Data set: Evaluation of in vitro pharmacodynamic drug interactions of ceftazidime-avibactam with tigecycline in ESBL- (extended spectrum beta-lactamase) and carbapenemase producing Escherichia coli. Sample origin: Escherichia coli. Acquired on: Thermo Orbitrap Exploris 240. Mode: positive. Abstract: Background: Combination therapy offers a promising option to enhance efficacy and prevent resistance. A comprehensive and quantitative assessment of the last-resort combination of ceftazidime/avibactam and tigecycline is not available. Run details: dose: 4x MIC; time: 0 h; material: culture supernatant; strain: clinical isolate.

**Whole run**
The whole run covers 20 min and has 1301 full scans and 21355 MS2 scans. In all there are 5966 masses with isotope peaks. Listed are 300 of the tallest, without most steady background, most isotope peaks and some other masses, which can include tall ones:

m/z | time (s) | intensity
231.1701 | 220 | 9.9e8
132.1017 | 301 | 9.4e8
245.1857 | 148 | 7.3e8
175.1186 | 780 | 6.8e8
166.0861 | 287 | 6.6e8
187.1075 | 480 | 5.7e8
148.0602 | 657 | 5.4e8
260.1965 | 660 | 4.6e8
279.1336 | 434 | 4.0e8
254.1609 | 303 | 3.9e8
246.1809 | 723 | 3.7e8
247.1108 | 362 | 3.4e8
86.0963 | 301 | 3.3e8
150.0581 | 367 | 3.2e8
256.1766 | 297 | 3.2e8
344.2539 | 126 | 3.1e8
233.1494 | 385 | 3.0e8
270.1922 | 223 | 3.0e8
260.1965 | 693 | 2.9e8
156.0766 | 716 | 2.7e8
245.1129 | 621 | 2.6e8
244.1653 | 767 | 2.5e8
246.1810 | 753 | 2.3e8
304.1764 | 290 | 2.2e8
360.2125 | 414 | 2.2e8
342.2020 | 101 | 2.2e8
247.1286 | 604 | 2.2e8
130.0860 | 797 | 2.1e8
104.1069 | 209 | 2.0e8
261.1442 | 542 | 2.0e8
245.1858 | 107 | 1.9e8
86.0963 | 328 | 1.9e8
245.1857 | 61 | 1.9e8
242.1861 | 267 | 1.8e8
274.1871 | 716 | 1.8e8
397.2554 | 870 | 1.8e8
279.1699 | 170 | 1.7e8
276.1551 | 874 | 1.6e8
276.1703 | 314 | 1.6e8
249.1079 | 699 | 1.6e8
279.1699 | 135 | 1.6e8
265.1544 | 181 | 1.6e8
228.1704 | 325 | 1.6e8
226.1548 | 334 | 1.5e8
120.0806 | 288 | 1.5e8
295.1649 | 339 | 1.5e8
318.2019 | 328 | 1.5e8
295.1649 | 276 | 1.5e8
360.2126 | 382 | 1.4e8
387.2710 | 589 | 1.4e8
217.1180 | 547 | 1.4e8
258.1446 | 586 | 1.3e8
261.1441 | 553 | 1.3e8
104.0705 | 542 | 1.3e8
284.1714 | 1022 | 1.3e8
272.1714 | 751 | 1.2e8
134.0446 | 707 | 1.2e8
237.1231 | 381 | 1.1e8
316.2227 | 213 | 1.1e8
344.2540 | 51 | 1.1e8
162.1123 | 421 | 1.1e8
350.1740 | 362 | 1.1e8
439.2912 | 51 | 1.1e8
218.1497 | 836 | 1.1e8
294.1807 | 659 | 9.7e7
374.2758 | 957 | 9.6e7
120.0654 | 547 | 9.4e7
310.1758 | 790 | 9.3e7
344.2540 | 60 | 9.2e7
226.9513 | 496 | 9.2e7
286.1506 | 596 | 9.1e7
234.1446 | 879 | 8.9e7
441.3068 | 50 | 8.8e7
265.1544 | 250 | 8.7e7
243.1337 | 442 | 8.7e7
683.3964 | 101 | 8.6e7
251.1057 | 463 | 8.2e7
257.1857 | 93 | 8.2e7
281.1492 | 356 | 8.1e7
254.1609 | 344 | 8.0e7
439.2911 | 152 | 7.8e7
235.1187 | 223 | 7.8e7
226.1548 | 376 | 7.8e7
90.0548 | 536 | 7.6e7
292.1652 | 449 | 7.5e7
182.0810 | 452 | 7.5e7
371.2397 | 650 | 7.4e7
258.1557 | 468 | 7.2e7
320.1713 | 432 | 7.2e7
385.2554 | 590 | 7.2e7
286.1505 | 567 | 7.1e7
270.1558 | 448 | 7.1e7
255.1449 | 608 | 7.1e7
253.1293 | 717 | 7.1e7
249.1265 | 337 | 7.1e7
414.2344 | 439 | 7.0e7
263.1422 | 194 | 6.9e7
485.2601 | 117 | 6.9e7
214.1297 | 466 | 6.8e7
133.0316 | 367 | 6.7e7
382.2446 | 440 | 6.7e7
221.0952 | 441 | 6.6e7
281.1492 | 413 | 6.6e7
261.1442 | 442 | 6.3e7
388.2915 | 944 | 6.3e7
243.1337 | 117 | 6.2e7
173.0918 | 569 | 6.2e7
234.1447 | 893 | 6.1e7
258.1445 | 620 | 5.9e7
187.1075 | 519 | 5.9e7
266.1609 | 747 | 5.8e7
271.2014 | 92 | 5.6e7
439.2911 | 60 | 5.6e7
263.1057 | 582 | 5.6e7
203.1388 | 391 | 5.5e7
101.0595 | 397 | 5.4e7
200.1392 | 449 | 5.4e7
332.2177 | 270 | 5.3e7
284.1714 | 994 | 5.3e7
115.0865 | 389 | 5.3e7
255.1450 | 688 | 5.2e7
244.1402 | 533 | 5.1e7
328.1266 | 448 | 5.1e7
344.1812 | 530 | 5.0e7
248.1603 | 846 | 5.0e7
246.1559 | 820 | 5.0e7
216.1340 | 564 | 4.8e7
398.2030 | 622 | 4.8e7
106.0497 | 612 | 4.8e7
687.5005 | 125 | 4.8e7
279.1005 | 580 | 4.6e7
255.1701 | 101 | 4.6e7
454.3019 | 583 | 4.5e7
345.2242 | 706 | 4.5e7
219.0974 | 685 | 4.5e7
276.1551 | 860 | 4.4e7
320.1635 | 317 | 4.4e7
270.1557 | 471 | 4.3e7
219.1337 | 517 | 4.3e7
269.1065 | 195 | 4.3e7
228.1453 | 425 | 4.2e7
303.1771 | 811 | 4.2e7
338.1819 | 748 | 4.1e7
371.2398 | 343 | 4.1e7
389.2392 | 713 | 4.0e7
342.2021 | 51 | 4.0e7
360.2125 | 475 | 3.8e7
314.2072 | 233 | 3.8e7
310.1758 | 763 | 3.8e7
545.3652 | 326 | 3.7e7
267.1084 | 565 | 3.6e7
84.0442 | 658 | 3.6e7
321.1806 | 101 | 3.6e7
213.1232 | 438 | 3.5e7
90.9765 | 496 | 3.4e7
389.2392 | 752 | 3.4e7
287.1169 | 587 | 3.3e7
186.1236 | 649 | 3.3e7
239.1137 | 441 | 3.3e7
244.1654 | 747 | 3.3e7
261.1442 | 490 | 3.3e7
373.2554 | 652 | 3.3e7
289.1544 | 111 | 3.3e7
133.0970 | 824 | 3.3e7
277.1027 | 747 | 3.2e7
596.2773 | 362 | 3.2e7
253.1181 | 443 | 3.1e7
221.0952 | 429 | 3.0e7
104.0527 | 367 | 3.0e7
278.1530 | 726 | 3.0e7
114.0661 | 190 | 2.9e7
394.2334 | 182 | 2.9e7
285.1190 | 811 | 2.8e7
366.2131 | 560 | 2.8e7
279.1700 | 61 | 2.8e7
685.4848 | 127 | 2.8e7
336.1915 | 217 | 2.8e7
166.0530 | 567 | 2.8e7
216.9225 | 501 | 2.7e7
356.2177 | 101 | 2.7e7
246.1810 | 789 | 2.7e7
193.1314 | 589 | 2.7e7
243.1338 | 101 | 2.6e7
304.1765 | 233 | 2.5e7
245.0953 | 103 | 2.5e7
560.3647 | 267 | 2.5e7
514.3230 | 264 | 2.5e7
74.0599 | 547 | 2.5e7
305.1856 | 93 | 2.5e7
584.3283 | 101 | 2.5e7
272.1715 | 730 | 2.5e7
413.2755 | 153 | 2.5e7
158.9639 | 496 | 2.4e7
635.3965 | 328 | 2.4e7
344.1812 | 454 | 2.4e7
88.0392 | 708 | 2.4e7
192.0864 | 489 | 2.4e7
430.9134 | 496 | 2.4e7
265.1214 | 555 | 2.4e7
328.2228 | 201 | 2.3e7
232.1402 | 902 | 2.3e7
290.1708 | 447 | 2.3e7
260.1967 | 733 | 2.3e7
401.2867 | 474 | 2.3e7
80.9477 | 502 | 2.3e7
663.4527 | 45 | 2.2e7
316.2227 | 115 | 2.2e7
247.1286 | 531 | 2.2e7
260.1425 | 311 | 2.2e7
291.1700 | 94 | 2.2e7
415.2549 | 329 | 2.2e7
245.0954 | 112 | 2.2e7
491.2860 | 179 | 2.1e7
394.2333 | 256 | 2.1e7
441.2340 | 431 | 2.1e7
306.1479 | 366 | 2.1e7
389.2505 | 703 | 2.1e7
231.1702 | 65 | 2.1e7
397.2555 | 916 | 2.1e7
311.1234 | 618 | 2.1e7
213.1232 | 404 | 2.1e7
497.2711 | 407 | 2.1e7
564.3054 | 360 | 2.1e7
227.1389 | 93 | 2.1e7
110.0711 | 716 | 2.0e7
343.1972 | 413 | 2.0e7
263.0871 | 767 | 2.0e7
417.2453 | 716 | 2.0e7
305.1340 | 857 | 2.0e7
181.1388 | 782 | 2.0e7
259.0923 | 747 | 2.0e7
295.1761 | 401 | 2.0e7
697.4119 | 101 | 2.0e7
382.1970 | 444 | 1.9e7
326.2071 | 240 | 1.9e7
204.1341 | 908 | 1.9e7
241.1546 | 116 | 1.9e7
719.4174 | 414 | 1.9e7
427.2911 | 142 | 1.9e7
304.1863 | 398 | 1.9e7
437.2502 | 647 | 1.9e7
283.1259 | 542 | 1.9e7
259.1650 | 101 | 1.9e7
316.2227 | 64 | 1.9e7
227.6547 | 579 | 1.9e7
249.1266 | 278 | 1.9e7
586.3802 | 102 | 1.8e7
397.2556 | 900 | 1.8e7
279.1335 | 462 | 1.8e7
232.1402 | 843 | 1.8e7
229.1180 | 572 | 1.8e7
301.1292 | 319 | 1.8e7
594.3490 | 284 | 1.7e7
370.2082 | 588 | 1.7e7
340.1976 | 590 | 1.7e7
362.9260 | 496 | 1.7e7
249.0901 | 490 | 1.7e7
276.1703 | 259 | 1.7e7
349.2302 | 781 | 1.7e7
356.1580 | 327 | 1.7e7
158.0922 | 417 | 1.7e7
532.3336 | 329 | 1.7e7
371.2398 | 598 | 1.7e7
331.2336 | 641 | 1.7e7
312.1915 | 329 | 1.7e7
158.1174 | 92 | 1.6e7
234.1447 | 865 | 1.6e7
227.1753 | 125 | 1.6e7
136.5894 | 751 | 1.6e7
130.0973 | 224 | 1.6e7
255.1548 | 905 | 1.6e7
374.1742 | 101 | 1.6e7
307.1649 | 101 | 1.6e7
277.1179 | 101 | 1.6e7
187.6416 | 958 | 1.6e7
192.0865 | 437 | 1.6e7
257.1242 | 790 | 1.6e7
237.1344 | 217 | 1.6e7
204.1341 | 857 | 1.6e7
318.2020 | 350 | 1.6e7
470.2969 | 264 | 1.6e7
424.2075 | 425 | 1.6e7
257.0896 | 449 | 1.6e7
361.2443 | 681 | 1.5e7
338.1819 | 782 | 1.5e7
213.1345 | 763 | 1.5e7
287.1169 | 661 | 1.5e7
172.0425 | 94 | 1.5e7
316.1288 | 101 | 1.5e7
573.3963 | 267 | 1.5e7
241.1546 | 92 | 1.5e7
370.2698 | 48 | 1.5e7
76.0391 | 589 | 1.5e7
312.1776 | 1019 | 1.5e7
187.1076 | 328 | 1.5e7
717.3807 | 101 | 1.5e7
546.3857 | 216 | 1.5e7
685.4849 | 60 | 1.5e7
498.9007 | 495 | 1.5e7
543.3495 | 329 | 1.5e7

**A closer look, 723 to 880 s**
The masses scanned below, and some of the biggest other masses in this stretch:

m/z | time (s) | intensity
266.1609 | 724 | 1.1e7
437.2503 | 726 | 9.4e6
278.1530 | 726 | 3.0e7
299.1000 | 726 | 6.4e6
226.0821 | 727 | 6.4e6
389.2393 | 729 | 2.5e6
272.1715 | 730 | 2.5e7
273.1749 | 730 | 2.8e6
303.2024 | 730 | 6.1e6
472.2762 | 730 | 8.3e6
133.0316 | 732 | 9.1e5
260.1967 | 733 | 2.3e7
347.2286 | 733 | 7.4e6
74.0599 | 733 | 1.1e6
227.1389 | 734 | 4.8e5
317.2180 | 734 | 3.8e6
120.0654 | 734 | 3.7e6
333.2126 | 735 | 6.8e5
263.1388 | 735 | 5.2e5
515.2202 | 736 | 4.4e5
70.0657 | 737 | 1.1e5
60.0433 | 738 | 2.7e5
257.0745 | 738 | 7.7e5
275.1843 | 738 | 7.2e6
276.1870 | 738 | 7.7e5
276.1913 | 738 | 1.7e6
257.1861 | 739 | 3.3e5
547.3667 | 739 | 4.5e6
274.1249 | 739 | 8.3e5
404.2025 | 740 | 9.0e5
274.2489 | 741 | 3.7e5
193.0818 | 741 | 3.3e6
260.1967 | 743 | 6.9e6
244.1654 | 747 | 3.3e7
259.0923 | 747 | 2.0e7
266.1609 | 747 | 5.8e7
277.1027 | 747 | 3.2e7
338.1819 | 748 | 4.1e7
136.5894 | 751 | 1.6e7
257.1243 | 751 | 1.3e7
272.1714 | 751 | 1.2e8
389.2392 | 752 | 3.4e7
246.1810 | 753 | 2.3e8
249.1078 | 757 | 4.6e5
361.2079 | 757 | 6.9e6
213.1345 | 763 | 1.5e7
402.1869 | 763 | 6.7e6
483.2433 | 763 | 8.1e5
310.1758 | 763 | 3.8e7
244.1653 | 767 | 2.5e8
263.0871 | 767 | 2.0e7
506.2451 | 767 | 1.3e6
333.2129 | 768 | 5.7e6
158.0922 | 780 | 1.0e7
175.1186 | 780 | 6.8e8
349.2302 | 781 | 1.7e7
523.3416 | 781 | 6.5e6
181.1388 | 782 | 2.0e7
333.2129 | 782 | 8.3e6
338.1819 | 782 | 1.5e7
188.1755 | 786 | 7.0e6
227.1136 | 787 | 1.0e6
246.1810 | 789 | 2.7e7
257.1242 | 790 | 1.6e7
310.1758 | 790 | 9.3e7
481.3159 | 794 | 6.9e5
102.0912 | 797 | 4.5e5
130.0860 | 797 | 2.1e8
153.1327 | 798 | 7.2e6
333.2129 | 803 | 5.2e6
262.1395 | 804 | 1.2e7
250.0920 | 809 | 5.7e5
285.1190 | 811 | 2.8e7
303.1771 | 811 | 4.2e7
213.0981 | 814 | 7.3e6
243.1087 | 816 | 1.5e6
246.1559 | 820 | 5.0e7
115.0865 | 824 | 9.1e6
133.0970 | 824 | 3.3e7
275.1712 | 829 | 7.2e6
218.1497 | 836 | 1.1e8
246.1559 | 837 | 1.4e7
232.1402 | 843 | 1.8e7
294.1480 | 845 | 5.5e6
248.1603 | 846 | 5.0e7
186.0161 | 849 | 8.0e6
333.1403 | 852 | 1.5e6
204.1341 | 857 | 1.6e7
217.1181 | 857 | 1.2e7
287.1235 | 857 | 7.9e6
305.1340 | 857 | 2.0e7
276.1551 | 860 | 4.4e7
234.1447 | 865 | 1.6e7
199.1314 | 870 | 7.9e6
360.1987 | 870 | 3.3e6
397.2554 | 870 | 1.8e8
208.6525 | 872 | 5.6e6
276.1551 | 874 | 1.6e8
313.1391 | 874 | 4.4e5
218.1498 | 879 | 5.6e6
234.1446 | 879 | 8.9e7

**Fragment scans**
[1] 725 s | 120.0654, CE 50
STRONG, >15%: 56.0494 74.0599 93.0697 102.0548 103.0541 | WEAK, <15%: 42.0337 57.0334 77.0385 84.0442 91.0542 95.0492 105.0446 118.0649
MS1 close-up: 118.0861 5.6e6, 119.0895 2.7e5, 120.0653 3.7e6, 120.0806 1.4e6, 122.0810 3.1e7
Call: Composition C4H10NO3+; not identified further. Estimated probability 1.00. Class: Carboxylic acids and derivatives.
Annotated peaks:
  42.0337 C2H4N+ loss of C2H6O3
  56.0494 C3H6N+ loss of CH2O2 + H2O
  57.0334 C3H5O+ loss of CH5NO2
  74.0599 C3H8NO+ loss of CH2O2
  84.0442 C4H6NO+ loss of 2 H2O
  102.0548 C4H8NO2+ loss of H2O

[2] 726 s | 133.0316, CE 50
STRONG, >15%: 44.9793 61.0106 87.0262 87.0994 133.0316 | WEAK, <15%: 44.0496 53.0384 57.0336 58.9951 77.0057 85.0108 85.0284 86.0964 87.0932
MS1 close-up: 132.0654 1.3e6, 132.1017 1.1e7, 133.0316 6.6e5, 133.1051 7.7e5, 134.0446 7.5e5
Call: Mass differences fit CH2O2 to 87.0262. By mass alone: 85.0284 C4H5O2+, 57.0336 C3H5O+, 53.0384 C4H5+. No confident formula. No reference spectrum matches. The spectrum may be mixed.

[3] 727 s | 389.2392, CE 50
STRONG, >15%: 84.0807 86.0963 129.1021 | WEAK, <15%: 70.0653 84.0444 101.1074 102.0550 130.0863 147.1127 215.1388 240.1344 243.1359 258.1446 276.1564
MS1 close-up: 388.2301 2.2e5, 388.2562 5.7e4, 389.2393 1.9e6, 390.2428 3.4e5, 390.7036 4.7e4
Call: Tentatively Lys-Ile-Glu, CCC(C)C(NC(=O)C(N)CCCCN)C(=O)NC(CCC(=O)O)C(=O)O or a related isomer (C17H32N4O6, [M+H]+). Estimated probability 0.51. Class: Polypeptides.
Chance of each structure for C17H32N4O6 [M+H]+:
  Lys-Ile-Glu, CCC(C)C(NC(=O)C(N)CCCCN)C(=O)NC(CCC(=O)O)C(=O)O, p=30%
  Lys-Leu-Glu, CC(C)CC(NC(=O)C(N)CCCCN)C(=O)NC(CCC(=O)O)C(=O)O, p=11%
  other, p=59%
Annotated peaks:
  84.0444 C4H6NO+
  84.0807 C5H10N+
  86.0963 C5H12N+
  102.0550 C4H8NO2+
  129.1021 C6H13N2O+
  130.0863 C6H12NO2+
  147.1127 C6H15N2O2+
  215.1388 C10H19N2O3+
  258.1446 C11H20N3O4+

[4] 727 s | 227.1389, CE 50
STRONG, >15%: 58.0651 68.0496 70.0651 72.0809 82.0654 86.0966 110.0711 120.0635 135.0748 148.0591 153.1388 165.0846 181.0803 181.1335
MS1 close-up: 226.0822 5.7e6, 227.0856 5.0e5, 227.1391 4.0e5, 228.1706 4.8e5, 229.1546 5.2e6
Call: Composition C11H19N2O3+; not identified further. A better scan would help confirm this. The spectrum may be mixed.

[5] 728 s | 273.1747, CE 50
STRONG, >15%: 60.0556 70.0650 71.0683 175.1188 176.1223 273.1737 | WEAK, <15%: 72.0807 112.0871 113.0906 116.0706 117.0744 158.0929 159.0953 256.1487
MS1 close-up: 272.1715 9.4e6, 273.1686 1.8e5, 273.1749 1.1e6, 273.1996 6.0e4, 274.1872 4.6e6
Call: Likely formula C11H21N5O3 ([M+H]+, ion C11H22N5O3+). Estimated probability 0.93. Class: Carboxylic acids and derivatives. The selected precursor is its M+1 isotope peak.

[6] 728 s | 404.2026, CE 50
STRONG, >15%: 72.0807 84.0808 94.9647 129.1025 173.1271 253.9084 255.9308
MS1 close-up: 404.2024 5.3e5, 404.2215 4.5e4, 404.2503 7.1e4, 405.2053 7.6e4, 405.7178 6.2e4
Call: By mass alone: 129.1025 C6H13N2O+, 84.0808 C5H10N+, 72.0807 C4H10N+. Possible markers: 84.0808 (lysine or pipecolate immonium). No confident formula. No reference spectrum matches.

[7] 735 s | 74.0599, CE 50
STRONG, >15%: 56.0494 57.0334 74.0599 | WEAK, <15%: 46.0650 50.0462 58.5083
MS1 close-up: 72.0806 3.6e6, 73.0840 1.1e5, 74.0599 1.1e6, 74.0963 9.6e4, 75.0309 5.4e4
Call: Likely formula C3H7NO ([M+H]+, ion C3H8NO+). Estimated probability 0.89.
Chance of each structure for C3H7NO [M+H]+:
  Aminoacetone, CC(=O)CN, p=39%
  Propanamide, CCC(N)=O, p=9%
  2-aminoprop-2-en-1-ol, C=C(N)CO, p=3%
  other, p=49%
Annotated peaks:
  46.0650 C2H8N+ loss of CO
  56.0494 C3H6N+ loss of H2O
  57.0334 C3H5O+ loss of NH3
  74.0599 precursor

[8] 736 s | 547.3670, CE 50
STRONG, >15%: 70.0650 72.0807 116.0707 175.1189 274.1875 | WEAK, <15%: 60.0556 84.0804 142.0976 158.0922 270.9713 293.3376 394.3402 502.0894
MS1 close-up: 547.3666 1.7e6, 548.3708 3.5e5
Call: Ion formula probably C22H47N10O6+. Estimated probability 0.84. Class: Carboxylic acids and derivatives.
Annotated peaks:
  70.0650 C4H8N+
  72.0807 C4H10N+
  84.0804 C5H10N+
  116.0707 C5H10NO2+
  142.0976 C6H12N3O+
  158.0922 C6H12N3O2+
  175.1189 C6H15N4O2+
  274.1875 C11H24N5O3+
  394.3402 C19H40N9+

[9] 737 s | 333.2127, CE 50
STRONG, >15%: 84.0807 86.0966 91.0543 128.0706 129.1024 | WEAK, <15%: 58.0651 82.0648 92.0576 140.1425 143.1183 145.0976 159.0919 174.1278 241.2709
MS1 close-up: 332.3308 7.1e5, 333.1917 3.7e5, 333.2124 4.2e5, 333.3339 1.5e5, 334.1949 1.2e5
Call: Composition C14H29N4O5+; not identified further. Another ion of the same compound would help confirm this. Estimated probability 0.91.
Annotated peaks:
  58.0651 C3H8N+
  82.0648 C5H8N+
  84.0807 C5H10N+
  86.0966 C5H12N+
  91.0543 C7H7+
  128.0706 C6H10NO2+
  129.1024 C6H13N2O+
  140.1425 C9H18N+
  143.1183 C7H15N2O+
  145.0976 C6H13N2O2+
  159.0919 C10H11N2+
  174.1278 C12H16N+

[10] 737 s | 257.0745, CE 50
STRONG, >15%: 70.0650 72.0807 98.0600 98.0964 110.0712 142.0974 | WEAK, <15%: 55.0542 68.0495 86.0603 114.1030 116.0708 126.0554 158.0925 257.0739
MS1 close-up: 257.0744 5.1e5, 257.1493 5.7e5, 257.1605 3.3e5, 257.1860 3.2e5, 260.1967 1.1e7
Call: Ion formula probably C8H14N2NaO6+. Another ion of the same compound would help confirm this. Estimated probability 0.53. The spectrum may be mixed.
Annotated peaks:
  55.0542 C4H7+
  68.0495 C4H6N+
  70.0650 C4H8N+
  72.0807 C4H10N+
  86.0603 C4H8NO+
  98.0600 C5H8NO+
  98.0964 C6H12N+
  116.0708 C5H10NO2+
  126.0554 C6H8NO2+
  257.0739 precursor

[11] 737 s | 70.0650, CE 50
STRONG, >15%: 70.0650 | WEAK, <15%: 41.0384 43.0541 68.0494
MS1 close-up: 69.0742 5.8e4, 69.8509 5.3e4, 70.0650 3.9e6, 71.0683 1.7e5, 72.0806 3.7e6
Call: Composition C4H8N+; not identified further. Estimated probability 0.99.
Annotated peaks:
  41.0384 C3H5+ loss of CH3N
  43.0541 C3H7+ loss of HCN
  70.0650 precursor

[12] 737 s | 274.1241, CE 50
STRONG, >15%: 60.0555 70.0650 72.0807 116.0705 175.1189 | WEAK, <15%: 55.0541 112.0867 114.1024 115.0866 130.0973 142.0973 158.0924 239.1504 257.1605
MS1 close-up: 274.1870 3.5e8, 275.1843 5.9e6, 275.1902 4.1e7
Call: By mass alone: 116.0705 C5H10NO2+, 72.0807 C4H10N+, 70.0650 C4H8N+, 55.0541 C4H7+. Possible markers: 70.0650 (proline immonium). No confident formula. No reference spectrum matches. The spectrum may be mixed.

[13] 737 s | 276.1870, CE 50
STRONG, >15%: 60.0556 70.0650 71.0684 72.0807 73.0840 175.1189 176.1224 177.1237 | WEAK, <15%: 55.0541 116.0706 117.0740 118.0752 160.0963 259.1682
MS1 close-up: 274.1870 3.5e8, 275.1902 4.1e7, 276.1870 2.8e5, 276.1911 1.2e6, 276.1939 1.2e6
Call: By mass alone: 72.0807 C4H10N+, 70.0650 C4H8N+, 55.0541 C4H7+. Possible markers: 70.0650 (proline immonium). No confident formula. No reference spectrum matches. The spectrum may be mixed.

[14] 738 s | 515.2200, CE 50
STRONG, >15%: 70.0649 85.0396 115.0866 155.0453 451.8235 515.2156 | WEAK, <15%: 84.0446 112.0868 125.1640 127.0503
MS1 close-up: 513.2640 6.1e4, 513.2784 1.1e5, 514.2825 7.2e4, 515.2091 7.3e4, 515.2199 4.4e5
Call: By mass alone: 155.0453 C6H7N2O3+, 127.0503 C5H7N2O2+, 115.0866 C5H11N2O+, 112.0868 C5H10N3+, 85.0396 C3H5N2O+, 84.0446 C4H6NO+, 70.0649 C4H8N+. Possible markers: 70.0649 (proline immonium). No confident formula. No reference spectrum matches.

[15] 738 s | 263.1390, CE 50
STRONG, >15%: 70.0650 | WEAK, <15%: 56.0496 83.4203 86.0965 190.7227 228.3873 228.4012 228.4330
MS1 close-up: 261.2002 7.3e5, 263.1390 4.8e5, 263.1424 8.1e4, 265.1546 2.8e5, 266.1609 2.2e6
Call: Ion formula probably C14H19N2O3+. Estimated probability 0.80.
Annotated peaks:
  70.0650 C4H8N+
  86.0965 C5H12N+

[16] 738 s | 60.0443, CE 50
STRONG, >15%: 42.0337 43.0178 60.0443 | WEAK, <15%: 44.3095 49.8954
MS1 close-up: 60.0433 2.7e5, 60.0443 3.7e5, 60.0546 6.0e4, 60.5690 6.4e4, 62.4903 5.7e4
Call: Composition C2H6NO+; not identified further. Possibly formed in the source. Estimated probability 1.00.
Annotated peaks:
  42.0337 C2H4N+ loss of H2O
  43.0178 C2H3O+ loss of NH3
  60.0443 precursor

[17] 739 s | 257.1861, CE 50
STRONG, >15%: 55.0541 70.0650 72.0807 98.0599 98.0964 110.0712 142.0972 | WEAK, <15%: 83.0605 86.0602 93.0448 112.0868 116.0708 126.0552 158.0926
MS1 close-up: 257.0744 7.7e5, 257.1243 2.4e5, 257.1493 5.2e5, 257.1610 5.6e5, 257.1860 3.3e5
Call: Composition C13H25N2O3+; not identified further. A better scan would help confirm this. Estimated probability 0.95. The spectrum may be mixed.
Annotated peaks:
  55.0541 C4H7+
  70.0650 C4H8N+
  72.0807 C4H10N+
  83.0605 C4H7N2+
  86.0602 C4H8NO+
  93.0448 C5H5N2+
  98.0599 C5H8NO+
  98.0964 C6H12N+
  116.0708 C5H10NO2+
  126.0552 C6H8NO2+

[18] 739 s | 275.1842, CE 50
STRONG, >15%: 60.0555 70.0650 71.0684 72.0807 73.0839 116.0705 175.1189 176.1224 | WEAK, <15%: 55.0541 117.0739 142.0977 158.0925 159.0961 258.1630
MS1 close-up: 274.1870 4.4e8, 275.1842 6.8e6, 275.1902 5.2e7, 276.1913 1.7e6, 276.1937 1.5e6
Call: By mass alone: 158.0925 C6H12N3O2+, 142.0977 C6H12N3O+, 72.0807 C4H10N+, 70.0650 C4H8N+, 55.0541 C4H7+. Possible markers: 70.0650 (proline immonium). No confident formula. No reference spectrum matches. The spectrum may be mixed.

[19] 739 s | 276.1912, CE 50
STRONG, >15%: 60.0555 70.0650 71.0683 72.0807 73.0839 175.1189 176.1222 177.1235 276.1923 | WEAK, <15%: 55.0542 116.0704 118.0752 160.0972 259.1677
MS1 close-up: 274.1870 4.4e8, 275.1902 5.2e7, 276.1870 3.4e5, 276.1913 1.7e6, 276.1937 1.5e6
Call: By mass alone: 116.0704 C5H10NO2+, 72.0807 C4H10N+, 70.0650 C4H8N+, 55.0542 C4H7+. Possible markers: 70.0650 (proline immonium). No confident formula. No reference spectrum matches. The spectrum may be mixed.

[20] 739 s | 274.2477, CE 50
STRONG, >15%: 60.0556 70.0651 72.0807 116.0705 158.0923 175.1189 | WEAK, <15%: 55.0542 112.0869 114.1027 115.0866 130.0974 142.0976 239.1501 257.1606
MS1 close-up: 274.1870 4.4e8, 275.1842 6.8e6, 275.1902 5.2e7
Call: By mass alone: 130.0974 C5H12N3O+, 116.0705 C5H10NO2+, 115.0866 C5H11N2O+, 72.0807 C4H10N+, 70.0651 C4H8N+, 55.0542 C4H7+. Possible markers: 70.0651 (proline immonium). No confident formula. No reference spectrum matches. The spectrum may be mixed.

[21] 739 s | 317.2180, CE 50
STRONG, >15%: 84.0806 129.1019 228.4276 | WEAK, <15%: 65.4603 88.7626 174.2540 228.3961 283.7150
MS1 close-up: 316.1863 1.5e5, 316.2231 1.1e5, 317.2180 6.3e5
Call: Likely formula C14H28N4O4 ([M+H]+, ion C14H29N4O4+). Estimated probability 0.98. Class: Polypeptides.
Annotated peaks:
  84.0806 C5H10N+
  129.1019 C6H13N2O+

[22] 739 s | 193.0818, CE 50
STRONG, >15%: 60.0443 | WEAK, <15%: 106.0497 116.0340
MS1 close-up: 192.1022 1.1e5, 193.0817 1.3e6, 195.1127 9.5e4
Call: Tentatively H-ser-ser-oh, NC(CO)C(=O)NC(CO)C(=O)O or a related isomer (C6H12N2O5, [M+H]+). Estimated probability 0.66. Class: Carboxylic acids and derivatives.
Annotated peaks:
  60.0443 C2H6NO+
  106.0497 C3H8NO3+ loss of C3H5NO2

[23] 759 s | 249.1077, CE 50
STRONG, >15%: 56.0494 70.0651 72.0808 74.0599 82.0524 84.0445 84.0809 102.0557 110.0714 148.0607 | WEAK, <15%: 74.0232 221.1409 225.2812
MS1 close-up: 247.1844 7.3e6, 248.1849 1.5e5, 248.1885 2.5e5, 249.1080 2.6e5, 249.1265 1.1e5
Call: Likely formula C9H16N2O6 ([M+H]+, ion C9H17N2O6+). Estimated probability 0.96. Class: Carboxylic acids and derivatives.
Chance of each structure for C9H16N2O6 [M+H]+:
  Thr-Glu, CC(O)C(N)C(=O)NC(CCC(=O)O)C(=O)O, p=52%
  gamma-glutamylthreonine, CC(O)C(NC(=O)CCC(N)C(=O)O)C(=O)O, p=5%
  other, p=43%
Annotated peaks:
  56.0494 C3H6N+
  70.0651 C4H8N+
  72.0808 C4H10N+
  74.0232 C2H4NO2+
  74.0599 C3H8NO+
  84.0445 C4H6NO+
  84.0809 C5H10N+
  102.0557 C4H8NO2+
  148.0607 C5H10NO4+

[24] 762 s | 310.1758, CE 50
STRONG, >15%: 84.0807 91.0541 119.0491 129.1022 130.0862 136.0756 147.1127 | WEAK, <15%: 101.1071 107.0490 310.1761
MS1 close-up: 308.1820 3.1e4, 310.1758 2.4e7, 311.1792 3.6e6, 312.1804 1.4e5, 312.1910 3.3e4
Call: Composition C15H24N3O4+; not identified further. Estimated probability 1.00. Class: Carboxylic acids and derivatives.
Annotated peaks:
  84.0807 C5H10N+
  91.0541 C7H7+
  119.0491 C8H7O+
  129.1022 C6H13N2O+
  130.0862 C6H12NO2+
  136.0756 C8H10NO+
  147.1127 C6H15N2O2+
  310.1761 precursor

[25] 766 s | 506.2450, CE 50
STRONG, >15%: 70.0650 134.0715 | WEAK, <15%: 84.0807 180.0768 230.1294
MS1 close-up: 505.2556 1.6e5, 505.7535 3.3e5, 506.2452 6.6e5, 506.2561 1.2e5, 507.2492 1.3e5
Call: Likely formula C10H16N2O5 ([2M+NH4]+, ion C20H36N5O10+). Estimated probability 0.92. Class: Carboxylic acids and derivatives. Another ion of the same compound would help confirm this.
Annotated peaks:
  70.0650 C4H8N+
  84.0807 C5H10N+
  134.0715 C7H8N3+
  180.0768 C8H10N3O2+
  230.1294 C13H16N3O+

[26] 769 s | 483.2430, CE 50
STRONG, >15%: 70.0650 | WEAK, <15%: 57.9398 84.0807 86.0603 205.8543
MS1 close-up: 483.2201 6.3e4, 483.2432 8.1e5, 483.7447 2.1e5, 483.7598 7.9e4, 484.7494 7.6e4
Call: By mass alone: 86.0603 C4H8NO+, 84.0807 C5H10N+, 70.0650 C4H8N+. Possible markers: 70.0650 (proline immonium). Formula candidates: C34H31N2O+ 0.31. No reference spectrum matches.

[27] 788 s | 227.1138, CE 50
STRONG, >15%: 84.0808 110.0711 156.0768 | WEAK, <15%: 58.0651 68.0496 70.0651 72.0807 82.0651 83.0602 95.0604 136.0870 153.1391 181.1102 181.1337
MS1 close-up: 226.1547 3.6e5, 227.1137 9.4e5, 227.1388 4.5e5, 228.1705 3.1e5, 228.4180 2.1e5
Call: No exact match. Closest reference: Histidinyl-Leucine, CC(C)CC(NC(=O)C(N)Cc1c[nH]cn1)C(=O)O ([M+H]+ 269.1608), shifted by -42.0470 (-C3H6). Likely C9H14N4O3, observed as [M+H]+. Treat the relationship as a lead only.
Annotated peaks:
  70.0651 C4H8N+
  72.0807 C4H10N+
  83.0602 C4H7N2+
  84.0808 C5H10N+
  95.0604 C5H7N2+
  110.0711 C5H8N3+
  136.0870 C7H10N3+ loss of C2H5NO3
  156.0768 C6H10N3O2+ loss of C3H5NO

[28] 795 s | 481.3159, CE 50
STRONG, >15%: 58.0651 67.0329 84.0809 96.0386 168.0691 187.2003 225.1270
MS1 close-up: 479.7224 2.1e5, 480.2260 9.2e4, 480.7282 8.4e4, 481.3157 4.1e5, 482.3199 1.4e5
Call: By mass alone: 84.0809 C5H10N+, 58.0651 C3H8N+. Possible markers: 84.0809 (lysine or pipecolate immonium). No confident formula. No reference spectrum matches.

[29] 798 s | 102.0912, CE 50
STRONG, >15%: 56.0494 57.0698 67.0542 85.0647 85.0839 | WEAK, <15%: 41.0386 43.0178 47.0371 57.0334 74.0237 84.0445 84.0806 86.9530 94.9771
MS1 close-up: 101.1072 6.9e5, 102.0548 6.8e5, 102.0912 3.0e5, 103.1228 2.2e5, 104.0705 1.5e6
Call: Composition C5H12NO+; not identified further. A better scan would help confirm this. Estimated probability 0.98. The spectrum may be mixed.
Annotated peaks:
  41.0386 C3H5+ loss of C2H7NO
  43.0178 C2H3O+ loss of C3H9N
  56.0494 C3H6N+ loss of C2H6O
  57.0334 C3H5O+ loss of C2H7N
  57.0698 C4H9+ loss of CH3NO
  67.0542 C5H7+ loss of H2O + NH3
  84.0806 C5H10N+ loss of H2O
  85.0647 C5H9O+ loss of NH3

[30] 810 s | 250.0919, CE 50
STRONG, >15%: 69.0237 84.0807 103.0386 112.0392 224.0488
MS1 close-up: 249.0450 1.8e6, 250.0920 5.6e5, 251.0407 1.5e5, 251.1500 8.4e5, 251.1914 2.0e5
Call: Composition C9H16NO7+; not identified further. Estimated probability 0.95.
Chance of each structure for C9H17NO8 [M+H-H2O]+:
  Neuraminic acid, NC1C(O)CC(O)(C(=O)O)OC1C(O)C(O)CO, p=14%
  other, p=86%
Annotated peaks:
  84.0807 C5H10N+
  103.0386 C4H7O3+
  112.0392 C5H6NO2+

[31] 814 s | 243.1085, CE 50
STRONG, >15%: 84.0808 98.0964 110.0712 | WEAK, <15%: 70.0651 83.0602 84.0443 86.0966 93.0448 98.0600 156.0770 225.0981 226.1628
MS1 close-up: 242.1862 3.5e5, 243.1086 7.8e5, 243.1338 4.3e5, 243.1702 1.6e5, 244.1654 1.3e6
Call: Composition C9H15N4O4+; not identified further. Estimated probability 1.00. Class: Carboxylic acids and derivatives.
Annotated peaks:
  70.0651 C4H8N+
  83.0602 C4H7N2+
  84.0808 C5H10N+
  86.0966 C5H12N+
  93.0448 C5H5N2+
  98.0600 C5H8NO+
  98.0964 C6H12N+
  110.0712 C5H8N3+

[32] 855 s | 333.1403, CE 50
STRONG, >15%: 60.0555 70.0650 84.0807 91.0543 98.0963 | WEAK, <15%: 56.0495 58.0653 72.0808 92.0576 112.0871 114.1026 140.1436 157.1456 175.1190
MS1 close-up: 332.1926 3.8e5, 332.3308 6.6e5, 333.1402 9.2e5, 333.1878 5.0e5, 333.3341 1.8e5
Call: Level 4: C12H20N4O7 | [M+H]+.
Annotated peaks:
  56.0495 C3H6N+
  58.0653 C3H8N+
  70.0650 C4H8N+
  72.0808 C4H10N+
  84.0807 C5H10N+
  91.0543 C7H7+
  98.0963 C6H12N+
  112.0871 C5H10N3+
  114.1026 C5H12N3+
  140.1436 C9H18N+
  175.1190 C6H15N4O2+

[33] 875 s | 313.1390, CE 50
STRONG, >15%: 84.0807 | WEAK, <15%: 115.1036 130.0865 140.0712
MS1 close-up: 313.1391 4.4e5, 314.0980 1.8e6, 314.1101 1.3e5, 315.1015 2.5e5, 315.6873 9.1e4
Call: Composition C14H21N2O6+; not identified further. Estimated probability 0.99. Class: Carboxylic acids and derivatives.
Annotated peaks:
  84.0807 C5H10N+
  130.0865 C6H12NO2+
  140.0712 C7H10NO2+

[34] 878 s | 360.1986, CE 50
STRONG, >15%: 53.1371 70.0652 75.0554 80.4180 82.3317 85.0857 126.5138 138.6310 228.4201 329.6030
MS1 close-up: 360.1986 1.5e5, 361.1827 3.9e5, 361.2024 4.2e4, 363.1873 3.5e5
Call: Composition C13H26N7O5+; not identified further. A better scan would help confirm this. Much of the strong signal is not assigned to this ion.

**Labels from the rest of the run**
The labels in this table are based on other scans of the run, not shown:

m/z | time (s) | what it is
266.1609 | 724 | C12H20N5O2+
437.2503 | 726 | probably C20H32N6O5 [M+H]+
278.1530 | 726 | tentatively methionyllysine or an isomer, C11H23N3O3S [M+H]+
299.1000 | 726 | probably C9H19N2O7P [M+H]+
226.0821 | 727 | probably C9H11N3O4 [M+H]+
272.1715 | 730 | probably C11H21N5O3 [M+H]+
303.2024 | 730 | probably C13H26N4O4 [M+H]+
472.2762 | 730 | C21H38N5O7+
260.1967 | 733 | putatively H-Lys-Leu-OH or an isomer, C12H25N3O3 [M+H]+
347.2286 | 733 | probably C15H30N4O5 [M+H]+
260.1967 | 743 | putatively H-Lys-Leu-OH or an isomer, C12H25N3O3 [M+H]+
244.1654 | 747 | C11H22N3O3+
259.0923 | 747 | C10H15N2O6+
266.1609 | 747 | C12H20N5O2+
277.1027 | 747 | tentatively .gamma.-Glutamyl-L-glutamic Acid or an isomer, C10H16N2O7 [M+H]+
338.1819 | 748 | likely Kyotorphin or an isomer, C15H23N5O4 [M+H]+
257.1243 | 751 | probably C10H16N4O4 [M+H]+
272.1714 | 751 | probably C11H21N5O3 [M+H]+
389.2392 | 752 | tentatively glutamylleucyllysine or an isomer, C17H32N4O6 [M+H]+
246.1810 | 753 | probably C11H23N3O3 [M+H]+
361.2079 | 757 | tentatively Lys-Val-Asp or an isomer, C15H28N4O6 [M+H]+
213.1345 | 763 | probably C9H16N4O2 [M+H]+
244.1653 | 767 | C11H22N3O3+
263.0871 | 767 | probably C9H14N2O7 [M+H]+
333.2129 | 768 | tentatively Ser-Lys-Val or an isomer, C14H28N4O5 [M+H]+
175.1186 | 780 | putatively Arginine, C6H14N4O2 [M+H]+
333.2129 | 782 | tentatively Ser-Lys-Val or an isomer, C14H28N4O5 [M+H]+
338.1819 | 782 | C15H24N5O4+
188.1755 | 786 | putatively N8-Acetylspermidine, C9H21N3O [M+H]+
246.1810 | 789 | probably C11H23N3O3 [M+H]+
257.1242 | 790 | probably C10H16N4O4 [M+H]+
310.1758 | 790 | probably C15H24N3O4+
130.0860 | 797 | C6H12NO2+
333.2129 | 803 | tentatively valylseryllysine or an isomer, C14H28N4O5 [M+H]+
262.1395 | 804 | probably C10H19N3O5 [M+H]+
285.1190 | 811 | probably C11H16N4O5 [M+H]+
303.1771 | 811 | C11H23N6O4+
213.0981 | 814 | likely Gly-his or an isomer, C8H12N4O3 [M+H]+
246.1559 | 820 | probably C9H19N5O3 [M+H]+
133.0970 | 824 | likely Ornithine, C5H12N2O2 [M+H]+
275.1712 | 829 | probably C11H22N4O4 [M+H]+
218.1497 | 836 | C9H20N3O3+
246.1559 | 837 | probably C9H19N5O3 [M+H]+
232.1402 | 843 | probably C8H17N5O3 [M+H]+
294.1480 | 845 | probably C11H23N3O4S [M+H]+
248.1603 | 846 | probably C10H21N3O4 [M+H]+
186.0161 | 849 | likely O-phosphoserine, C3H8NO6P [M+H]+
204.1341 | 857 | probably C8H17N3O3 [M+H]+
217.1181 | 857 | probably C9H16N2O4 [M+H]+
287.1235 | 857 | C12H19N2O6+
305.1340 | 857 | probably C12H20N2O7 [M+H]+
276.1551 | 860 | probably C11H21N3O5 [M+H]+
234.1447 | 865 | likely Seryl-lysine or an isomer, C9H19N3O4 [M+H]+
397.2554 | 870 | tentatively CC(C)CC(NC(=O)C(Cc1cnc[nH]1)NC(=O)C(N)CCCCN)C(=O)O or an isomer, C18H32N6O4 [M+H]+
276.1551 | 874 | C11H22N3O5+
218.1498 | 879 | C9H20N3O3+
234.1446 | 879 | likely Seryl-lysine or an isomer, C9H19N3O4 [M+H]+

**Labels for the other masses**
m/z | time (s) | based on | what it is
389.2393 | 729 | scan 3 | tentatively Lys-Ile-Glu or an isomer, C17H32N4O6 [M+H]+
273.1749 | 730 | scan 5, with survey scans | probably an isotope peak of 272.1715
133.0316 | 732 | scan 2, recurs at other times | unknown (perhaps background, or a peak's tail)
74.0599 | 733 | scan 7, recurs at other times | probably C3H7NO [M+H]+ (perhaps background, or a peak's tail)
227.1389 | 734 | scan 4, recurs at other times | probably C11H19N2O3+ (the spectrum may be mixed) (perhaps background, or a peak's tail)
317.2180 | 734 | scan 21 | probably C14H28N4O4 [M+H]+
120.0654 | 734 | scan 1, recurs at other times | C4H10NO3+ (perhaps background, or a peak's tail)
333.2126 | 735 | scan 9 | probably C14H29N4O5+
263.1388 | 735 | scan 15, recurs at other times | tentatively C14H19N2O3+ (perhaps background, or a peak's tail)
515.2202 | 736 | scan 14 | unknown
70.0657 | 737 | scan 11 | C4H8N+
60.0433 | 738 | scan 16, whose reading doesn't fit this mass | unknown
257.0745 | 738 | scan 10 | tentatively C8H14N2NaO6+ (the spectrum may be mixed)
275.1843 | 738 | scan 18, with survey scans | probably an isotope peak of 274.1870
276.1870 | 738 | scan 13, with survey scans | probably an isotope peak of 274.1870
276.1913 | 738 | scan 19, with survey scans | probably an isotope peak of 274.1870
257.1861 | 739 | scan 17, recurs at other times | probably C13H25N2O3+ (the spectrum may be mixed) (perhaps background, or a peak's tail)
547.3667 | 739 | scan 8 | tentatively C22H47N10O6+
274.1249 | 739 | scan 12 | unknown
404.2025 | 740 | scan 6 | unknown
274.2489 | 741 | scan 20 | unknown
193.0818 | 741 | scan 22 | tentatively H-ser-ser-oh or an isomer, C6H12N2O5 [M+H]+
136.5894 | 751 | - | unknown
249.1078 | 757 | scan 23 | probably C9H16N2O6 [M+H]+
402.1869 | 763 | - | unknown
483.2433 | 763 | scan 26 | unknown
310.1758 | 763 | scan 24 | C15H24N3O4+
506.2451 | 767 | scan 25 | probably C10H16N2O5 [2M+NH4]+
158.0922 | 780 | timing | probably [M+H-NH3]+ of the molecule that gives 175.1186 (putatively Arginine)
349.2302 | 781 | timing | probably [2M+H]+ of the molecule that gives 175.1186 (putatively Arginine)
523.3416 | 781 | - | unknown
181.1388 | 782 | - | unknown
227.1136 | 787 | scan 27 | probably C9H14N4O3 [M+H]+
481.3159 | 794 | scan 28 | unknown
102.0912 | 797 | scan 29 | probably C5H12NO+ (the spectrum may be mixed)
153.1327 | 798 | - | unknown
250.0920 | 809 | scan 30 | C9H16NO7+
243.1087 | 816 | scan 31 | C9H15N4O4+
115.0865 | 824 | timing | probably [M+H-H2O]+ of the molecule that gives 133.0970 (likely Ornithine)
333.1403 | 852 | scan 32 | probably C12H20N4O7 [M+H]+
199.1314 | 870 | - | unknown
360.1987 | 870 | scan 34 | probably C13H26N7O5+ (the spectrum may be mixed)
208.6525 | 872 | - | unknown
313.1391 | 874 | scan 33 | C14H21N2O6+

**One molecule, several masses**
- At 780 s, 3 masses probably come from one molecule, putatively Arginine (C6H14N4O2): 175.1186 [M+H]+, 349.2302 [2M+H]+ and 158.0922 [M+H-NH3]+.
- At 824 s, 2 masses probably come from one molecule, likely Ornithine (C5H12N2O2): 133.0970 [M+H]+ and 115.0865 [M+H-H2O]+.